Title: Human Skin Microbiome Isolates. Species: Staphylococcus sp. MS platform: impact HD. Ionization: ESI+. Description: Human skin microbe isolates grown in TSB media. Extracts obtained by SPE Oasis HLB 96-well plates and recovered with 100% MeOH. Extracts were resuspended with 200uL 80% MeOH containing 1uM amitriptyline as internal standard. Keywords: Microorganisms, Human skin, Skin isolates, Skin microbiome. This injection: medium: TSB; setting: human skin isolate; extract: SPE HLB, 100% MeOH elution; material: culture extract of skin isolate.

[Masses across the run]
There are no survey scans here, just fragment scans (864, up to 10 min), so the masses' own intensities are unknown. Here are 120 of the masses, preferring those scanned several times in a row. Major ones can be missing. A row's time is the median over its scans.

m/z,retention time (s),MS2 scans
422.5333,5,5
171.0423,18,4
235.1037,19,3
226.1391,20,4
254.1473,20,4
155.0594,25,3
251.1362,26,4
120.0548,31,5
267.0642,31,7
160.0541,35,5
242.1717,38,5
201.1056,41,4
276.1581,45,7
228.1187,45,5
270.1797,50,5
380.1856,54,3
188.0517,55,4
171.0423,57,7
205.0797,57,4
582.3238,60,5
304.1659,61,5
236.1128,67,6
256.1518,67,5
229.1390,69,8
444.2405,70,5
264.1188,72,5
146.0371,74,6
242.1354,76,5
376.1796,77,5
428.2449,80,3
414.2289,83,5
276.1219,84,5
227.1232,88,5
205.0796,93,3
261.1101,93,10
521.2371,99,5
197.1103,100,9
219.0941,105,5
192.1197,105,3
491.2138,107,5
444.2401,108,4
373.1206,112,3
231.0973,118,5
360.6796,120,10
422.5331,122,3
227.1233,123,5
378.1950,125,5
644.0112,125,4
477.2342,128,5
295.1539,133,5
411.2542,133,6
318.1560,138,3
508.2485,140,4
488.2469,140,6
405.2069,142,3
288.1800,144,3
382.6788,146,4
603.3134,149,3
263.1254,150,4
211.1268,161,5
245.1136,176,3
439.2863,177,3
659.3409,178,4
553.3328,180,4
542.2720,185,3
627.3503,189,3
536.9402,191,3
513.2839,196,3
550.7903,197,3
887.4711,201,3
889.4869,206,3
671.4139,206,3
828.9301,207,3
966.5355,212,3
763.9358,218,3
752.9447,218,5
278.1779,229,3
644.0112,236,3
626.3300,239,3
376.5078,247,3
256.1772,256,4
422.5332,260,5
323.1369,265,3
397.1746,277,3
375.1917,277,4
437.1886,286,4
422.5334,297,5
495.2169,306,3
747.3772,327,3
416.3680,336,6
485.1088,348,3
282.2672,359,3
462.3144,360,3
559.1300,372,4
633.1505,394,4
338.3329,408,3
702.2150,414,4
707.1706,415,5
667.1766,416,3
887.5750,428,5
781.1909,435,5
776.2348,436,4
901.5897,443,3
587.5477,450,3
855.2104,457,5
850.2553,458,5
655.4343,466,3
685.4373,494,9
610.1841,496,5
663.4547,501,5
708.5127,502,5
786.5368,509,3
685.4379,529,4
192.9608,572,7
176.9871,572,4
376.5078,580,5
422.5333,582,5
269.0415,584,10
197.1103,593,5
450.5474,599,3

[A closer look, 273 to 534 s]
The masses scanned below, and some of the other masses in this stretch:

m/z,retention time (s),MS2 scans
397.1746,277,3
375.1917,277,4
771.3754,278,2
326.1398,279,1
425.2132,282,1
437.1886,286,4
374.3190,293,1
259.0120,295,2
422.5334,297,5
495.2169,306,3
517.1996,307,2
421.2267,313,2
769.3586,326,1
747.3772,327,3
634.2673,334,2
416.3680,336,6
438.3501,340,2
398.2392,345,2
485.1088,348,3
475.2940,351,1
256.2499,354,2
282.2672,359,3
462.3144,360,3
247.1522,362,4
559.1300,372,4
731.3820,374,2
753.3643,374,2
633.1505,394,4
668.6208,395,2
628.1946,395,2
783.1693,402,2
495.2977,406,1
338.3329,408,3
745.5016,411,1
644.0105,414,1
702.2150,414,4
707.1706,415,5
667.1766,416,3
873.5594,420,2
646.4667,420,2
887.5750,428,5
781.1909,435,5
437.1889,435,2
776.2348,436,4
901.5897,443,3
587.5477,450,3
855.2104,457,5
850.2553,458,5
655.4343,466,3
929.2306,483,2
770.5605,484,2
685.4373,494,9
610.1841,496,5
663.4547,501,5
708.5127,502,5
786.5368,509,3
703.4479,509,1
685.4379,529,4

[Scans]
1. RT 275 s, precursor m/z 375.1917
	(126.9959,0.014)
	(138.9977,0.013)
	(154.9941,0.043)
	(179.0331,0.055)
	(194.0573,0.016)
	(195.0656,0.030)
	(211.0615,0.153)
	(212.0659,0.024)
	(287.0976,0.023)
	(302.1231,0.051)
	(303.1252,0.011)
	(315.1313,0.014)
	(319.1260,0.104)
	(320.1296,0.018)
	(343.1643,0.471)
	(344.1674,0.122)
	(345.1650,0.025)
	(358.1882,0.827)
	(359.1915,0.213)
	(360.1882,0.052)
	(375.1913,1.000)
Ion formula probably C20H27N2O5+. Another ion of the same compound would help confirm this.
Peaks:
375.1913 = C20H27N2O5+ precursor
358.1882 = C20H26N2O4+•
343.1643 = C19H23N2O4+ (loss of CH4O)
179.0331 = C9H7O4+

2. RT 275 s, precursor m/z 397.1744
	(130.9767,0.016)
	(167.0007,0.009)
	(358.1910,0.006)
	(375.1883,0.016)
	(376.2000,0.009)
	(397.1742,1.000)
Ion formula probably C20H26N2NaO5+. This scan alone may not settle the call.

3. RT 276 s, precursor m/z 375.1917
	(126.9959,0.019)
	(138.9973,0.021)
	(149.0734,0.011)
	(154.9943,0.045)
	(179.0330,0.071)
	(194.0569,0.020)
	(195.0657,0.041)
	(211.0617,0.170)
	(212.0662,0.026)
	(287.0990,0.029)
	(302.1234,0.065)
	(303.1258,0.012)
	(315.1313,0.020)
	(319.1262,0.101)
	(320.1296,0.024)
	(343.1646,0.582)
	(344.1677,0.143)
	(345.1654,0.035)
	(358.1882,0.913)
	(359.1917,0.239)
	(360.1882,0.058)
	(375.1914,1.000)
Ion formula probably C20H27N2O5+. Another ion of the same compound would help confirm this.
Peaks:
375.1914 = C20H27N2O5+ precursor
358.1882 = C20H26N2O4+•
343.1646 = C19H23N2O4+ (loss of CH4O)
195.0657 = C10H11O4+
179.0330 = C9H7O4+

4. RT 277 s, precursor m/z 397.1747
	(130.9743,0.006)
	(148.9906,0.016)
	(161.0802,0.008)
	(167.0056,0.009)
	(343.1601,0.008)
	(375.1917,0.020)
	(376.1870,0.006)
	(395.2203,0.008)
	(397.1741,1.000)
Ion formula probably C20H26N2NaO5+. This scan alone may not settle the call.

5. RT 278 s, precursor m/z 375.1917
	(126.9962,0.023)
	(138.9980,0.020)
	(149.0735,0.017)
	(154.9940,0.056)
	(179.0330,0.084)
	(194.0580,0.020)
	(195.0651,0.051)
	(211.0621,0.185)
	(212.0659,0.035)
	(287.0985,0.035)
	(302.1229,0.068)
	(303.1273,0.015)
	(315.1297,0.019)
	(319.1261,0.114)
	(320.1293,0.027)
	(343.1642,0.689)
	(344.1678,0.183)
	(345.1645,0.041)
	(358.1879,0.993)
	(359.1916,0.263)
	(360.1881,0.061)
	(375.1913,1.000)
Ion formula probably C20H27N2O5+. Another ion of the same compound would help confirm this.
Peaks:
375.1913 = C20H27N2O5+ precursor
358.1879 = C20H26N2O4+•
343.1642 = C19H23N2O4+ (loss of CH4O)
211.0621 = C13H9NO2+•
195.0651 = C10H11O4+
179.0330 = C9H7O4+

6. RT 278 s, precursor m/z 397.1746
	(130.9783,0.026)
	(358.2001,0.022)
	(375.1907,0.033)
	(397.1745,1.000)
Ion formula probably C20H26N2NaO5+. This scan alone may not settle the call.

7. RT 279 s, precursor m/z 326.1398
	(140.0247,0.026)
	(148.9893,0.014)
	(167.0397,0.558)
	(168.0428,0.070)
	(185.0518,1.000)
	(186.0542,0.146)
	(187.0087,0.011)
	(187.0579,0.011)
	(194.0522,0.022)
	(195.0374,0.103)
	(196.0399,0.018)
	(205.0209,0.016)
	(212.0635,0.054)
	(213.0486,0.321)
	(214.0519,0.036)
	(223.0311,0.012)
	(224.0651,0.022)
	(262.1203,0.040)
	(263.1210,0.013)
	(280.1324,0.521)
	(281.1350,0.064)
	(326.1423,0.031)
Likely formula C19H19NO4 ([M+H]+, ion C19H20NO4+). Much of the strong signal is not assigned to this ion.

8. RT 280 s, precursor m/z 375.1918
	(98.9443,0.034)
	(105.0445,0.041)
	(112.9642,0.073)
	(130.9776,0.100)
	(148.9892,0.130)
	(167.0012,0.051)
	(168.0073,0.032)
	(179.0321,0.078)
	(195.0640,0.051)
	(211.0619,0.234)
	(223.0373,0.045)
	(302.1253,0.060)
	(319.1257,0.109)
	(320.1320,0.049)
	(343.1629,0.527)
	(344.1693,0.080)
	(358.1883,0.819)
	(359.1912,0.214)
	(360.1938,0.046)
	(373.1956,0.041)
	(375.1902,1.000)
Ion formula probably C20H27N2O5+. Another ion of the same compound would help confirm this.

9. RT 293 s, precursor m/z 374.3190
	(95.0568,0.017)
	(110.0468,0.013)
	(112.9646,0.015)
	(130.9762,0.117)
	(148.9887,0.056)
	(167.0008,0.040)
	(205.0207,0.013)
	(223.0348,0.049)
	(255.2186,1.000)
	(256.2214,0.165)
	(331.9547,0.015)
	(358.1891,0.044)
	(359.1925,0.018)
Tentative formulas, best first: C21H45NO2P+, score 0.08.

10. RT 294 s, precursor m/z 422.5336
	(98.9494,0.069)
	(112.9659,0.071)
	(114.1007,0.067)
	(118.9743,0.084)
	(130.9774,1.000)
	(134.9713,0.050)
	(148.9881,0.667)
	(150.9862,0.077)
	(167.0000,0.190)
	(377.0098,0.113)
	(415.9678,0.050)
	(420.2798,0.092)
Likely inorganic or metal-containing ion.

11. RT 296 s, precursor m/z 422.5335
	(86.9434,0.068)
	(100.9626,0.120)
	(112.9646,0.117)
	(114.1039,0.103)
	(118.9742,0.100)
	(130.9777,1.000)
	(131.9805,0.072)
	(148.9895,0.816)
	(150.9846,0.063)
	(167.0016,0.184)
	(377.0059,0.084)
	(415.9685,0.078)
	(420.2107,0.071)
Likely inorganic or metal-containing ion.

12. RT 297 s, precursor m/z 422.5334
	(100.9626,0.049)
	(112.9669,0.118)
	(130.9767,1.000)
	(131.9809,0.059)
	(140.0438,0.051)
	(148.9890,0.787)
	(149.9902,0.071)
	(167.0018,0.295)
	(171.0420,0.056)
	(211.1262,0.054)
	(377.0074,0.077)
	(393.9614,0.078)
Likely inorganic or metal-containing ion.

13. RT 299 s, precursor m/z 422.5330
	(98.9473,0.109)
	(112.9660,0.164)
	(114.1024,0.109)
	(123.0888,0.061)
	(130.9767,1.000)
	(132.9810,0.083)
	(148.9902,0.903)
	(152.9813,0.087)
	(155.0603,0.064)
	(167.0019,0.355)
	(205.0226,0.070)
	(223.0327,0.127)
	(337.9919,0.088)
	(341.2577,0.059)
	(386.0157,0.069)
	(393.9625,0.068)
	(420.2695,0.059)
Likely inorganic or metal-containing ion.

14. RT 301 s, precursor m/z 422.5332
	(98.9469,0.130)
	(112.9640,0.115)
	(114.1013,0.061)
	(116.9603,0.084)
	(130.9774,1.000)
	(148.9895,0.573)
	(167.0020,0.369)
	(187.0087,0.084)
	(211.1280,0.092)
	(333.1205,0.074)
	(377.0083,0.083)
Likely inorganic or metal-containing ion.

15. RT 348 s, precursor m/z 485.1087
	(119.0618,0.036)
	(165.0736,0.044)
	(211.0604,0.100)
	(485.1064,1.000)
Likely siloxane background ion. This scan alone may not settle the call.

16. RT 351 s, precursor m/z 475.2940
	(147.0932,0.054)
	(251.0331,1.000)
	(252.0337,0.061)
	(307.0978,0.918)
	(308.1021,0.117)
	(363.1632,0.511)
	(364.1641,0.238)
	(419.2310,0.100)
Ion formula probably C26H35N8O+. Another ion of the same compound would help confirm this. Much of the strong signal is not assigned to this ion.

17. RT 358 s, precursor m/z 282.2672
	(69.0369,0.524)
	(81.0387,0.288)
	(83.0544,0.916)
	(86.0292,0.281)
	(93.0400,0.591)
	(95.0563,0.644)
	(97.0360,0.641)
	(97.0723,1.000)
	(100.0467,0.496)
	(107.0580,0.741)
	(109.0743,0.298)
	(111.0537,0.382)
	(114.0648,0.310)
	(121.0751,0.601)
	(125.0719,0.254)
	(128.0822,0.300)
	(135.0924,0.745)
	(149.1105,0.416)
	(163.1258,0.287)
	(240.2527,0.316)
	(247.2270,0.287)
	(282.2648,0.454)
Unknown.

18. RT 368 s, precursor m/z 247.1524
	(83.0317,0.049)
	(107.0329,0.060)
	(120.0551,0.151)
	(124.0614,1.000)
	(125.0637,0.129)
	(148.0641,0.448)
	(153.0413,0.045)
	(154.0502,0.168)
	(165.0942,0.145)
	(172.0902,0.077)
Not annotated.

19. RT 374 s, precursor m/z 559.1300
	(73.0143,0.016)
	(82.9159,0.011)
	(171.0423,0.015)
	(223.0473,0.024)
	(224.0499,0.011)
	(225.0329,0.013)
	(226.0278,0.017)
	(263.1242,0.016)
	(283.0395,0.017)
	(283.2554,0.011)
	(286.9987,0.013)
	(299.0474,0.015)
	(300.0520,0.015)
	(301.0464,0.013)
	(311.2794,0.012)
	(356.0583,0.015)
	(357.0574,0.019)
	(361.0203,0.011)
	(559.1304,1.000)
Ion formula probably C26H25ClN6NaO3S+. This scan alone may not settle the call.
Chance of each structure for C26H25ClN6O3S [M+Na]+:
0.08 N#CCCN(C1CCCC1)S(=O)(=O)c1ccc(Nc2ncc3c(n2)-c2ccc(Cl)cc2NC(=O)C3)cc1
0.03 [C-]#[N+]CCN(C1CCCC1)S(=O)(=O)c1ccc(Nc2ncc3c(n2)-c2ccc(Cl)cc2NC(=O)C3)cc1
0.89 other

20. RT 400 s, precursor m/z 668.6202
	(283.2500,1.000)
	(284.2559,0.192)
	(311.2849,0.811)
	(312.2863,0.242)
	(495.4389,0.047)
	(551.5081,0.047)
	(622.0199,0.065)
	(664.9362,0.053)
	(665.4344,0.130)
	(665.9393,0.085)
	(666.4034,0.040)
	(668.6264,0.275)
Ion formula probably C41H82NO5+. This scan alone may not settle the call.

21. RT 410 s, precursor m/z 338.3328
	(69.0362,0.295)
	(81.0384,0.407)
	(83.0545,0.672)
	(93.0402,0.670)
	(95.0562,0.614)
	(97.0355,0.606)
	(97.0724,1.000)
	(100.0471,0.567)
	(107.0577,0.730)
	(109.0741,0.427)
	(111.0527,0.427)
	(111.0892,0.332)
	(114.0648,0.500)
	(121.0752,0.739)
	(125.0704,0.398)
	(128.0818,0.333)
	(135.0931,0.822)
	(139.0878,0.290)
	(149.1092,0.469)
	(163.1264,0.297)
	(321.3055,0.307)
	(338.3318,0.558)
Losses from the precursor: NH3 to 321.3055. Low-mass fragments fit 128.0818 C5H10N3O+.

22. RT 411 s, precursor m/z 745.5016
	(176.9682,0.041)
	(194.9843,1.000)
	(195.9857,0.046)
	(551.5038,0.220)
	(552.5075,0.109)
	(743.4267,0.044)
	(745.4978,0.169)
Ion formula probably C38H75NaO10P+.
Peaks:
745.4978 = C38H75NaO10P+ precursor
551.5038 = C35H67O4+

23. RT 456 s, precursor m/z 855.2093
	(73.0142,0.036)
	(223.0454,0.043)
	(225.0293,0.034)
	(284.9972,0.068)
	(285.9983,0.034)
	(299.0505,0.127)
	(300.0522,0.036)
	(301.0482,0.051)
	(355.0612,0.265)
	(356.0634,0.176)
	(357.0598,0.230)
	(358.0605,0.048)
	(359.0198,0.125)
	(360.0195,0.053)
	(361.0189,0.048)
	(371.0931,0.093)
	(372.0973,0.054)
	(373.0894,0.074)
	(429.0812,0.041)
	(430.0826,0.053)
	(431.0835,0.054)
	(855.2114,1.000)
Ion formula probably C42H40NaO18+. This scan alone may not settle the call.
Peaks:
855.2114 = C42H40NaO18+ precursor
429.0812 = C21H17O10+
373.0894 = C17H18NaO8+
372.0973 = C21H17NaO5+•
361.0189 = C16H9O10+
357.0598 = C18H13O8+
301.0482 = C17H10NaO4+
223.0454 = C7H11O8+

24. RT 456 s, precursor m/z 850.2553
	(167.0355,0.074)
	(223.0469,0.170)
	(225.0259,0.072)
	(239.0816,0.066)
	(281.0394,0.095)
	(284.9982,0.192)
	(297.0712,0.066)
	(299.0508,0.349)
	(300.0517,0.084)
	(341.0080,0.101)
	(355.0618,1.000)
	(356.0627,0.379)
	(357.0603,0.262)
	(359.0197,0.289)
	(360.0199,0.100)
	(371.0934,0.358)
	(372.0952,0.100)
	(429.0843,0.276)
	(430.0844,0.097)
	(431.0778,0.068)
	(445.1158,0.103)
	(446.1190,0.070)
Ion formula probably C42H44NO18+. Another ion of the same compound would help confirm this.
Peaks:
445.1158 = C25H19NO7+•
429.0843 = C24H15NO7+•
360.0199 = C12H10NO12+
357.0603 = C18H13O8+
223.0469 = C10H9NO5+•

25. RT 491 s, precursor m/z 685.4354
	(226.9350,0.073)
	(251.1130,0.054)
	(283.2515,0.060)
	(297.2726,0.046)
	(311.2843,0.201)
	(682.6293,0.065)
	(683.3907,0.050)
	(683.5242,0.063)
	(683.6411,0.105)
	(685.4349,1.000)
Ion formula probably C42H63NaO4P+. Another ion of the same compound would help confirm this.

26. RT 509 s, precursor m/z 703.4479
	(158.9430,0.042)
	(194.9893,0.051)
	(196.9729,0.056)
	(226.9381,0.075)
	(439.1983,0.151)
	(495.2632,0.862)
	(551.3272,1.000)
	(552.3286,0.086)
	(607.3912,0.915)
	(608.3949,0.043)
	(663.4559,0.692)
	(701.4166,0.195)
Ion formula probably C42H65NaO5P+.
Peaks:
663.4559 = C42H64O4P+ (loss of HNaO)
607.3912 = C38H56O4P+ (loss of C4H9NaO)
495.2632 = C28H41NaO4P+

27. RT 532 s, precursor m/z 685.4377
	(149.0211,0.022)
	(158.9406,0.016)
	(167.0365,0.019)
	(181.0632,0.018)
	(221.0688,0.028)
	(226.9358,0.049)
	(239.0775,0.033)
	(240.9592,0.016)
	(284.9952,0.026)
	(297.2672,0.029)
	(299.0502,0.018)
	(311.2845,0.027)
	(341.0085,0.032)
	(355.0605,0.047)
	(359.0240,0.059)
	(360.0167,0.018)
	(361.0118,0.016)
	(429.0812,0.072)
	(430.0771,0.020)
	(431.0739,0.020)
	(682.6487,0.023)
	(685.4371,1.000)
The ion is C42H63NaO4P+. Another ion of the same compound would help confirm this.

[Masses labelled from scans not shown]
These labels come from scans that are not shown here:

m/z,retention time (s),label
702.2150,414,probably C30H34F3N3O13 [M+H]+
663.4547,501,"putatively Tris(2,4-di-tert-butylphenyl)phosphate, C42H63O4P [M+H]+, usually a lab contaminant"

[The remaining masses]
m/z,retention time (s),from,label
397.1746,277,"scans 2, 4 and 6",tentatively C20H26N2NaO5+
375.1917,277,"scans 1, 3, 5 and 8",tentatively C20H27N2O5+
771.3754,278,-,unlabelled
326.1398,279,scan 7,probably C19H19NO4 [M+H]+ (the spectrum may be mixed)
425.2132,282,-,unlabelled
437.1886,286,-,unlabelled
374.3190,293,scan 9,unlabelled
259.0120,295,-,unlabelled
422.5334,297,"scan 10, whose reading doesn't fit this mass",unlabelled
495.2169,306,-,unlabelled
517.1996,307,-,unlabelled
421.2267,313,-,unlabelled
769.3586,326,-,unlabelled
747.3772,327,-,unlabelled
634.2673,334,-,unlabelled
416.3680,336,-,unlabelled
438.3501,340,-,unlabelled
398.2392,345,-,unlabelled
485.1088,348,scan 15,probably a siloxane background ion
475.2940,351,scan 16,tentatively C26H35N8O+ (the spectrum may be mixed)
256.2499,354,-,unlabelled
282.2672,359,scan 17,unlabelled
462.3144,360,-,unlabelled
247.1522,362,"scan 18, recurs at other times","unlabelled (perhaps background, or a peak's tail)"
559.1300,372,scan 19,tentatively C26H25ClN6NaO3S+
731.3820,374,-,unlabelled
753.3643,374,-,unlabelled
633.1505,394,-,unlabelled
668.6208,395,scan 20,tentatively C41H82NO5+
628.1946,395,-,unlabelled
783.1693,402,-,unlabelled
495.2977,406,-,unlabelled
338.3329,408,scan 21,unlabelled
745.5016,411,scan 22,tentatively C38H75NaO10P+
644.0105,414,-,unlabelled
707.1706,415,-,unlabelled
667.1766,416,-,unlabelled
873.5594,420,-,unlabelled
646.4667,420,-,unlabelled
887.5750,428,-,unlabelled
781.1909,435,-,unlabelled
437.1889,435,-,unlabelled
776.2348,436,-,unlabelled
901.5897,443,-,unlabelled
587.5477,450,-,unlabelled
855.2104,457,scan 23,tentatively C42H40NaO18+
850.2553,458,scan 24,tentatively C42H44NO18+
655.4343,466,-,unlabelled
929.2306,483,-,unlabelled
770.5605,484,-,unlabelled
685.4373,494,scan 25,tentatively C42H63NaO4P+
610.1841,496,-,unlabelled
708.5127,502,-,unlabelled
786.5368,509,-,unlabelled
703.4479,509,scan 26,tentatively C42H65NaO5P+
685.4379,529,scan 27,probably C42H63NaO4P+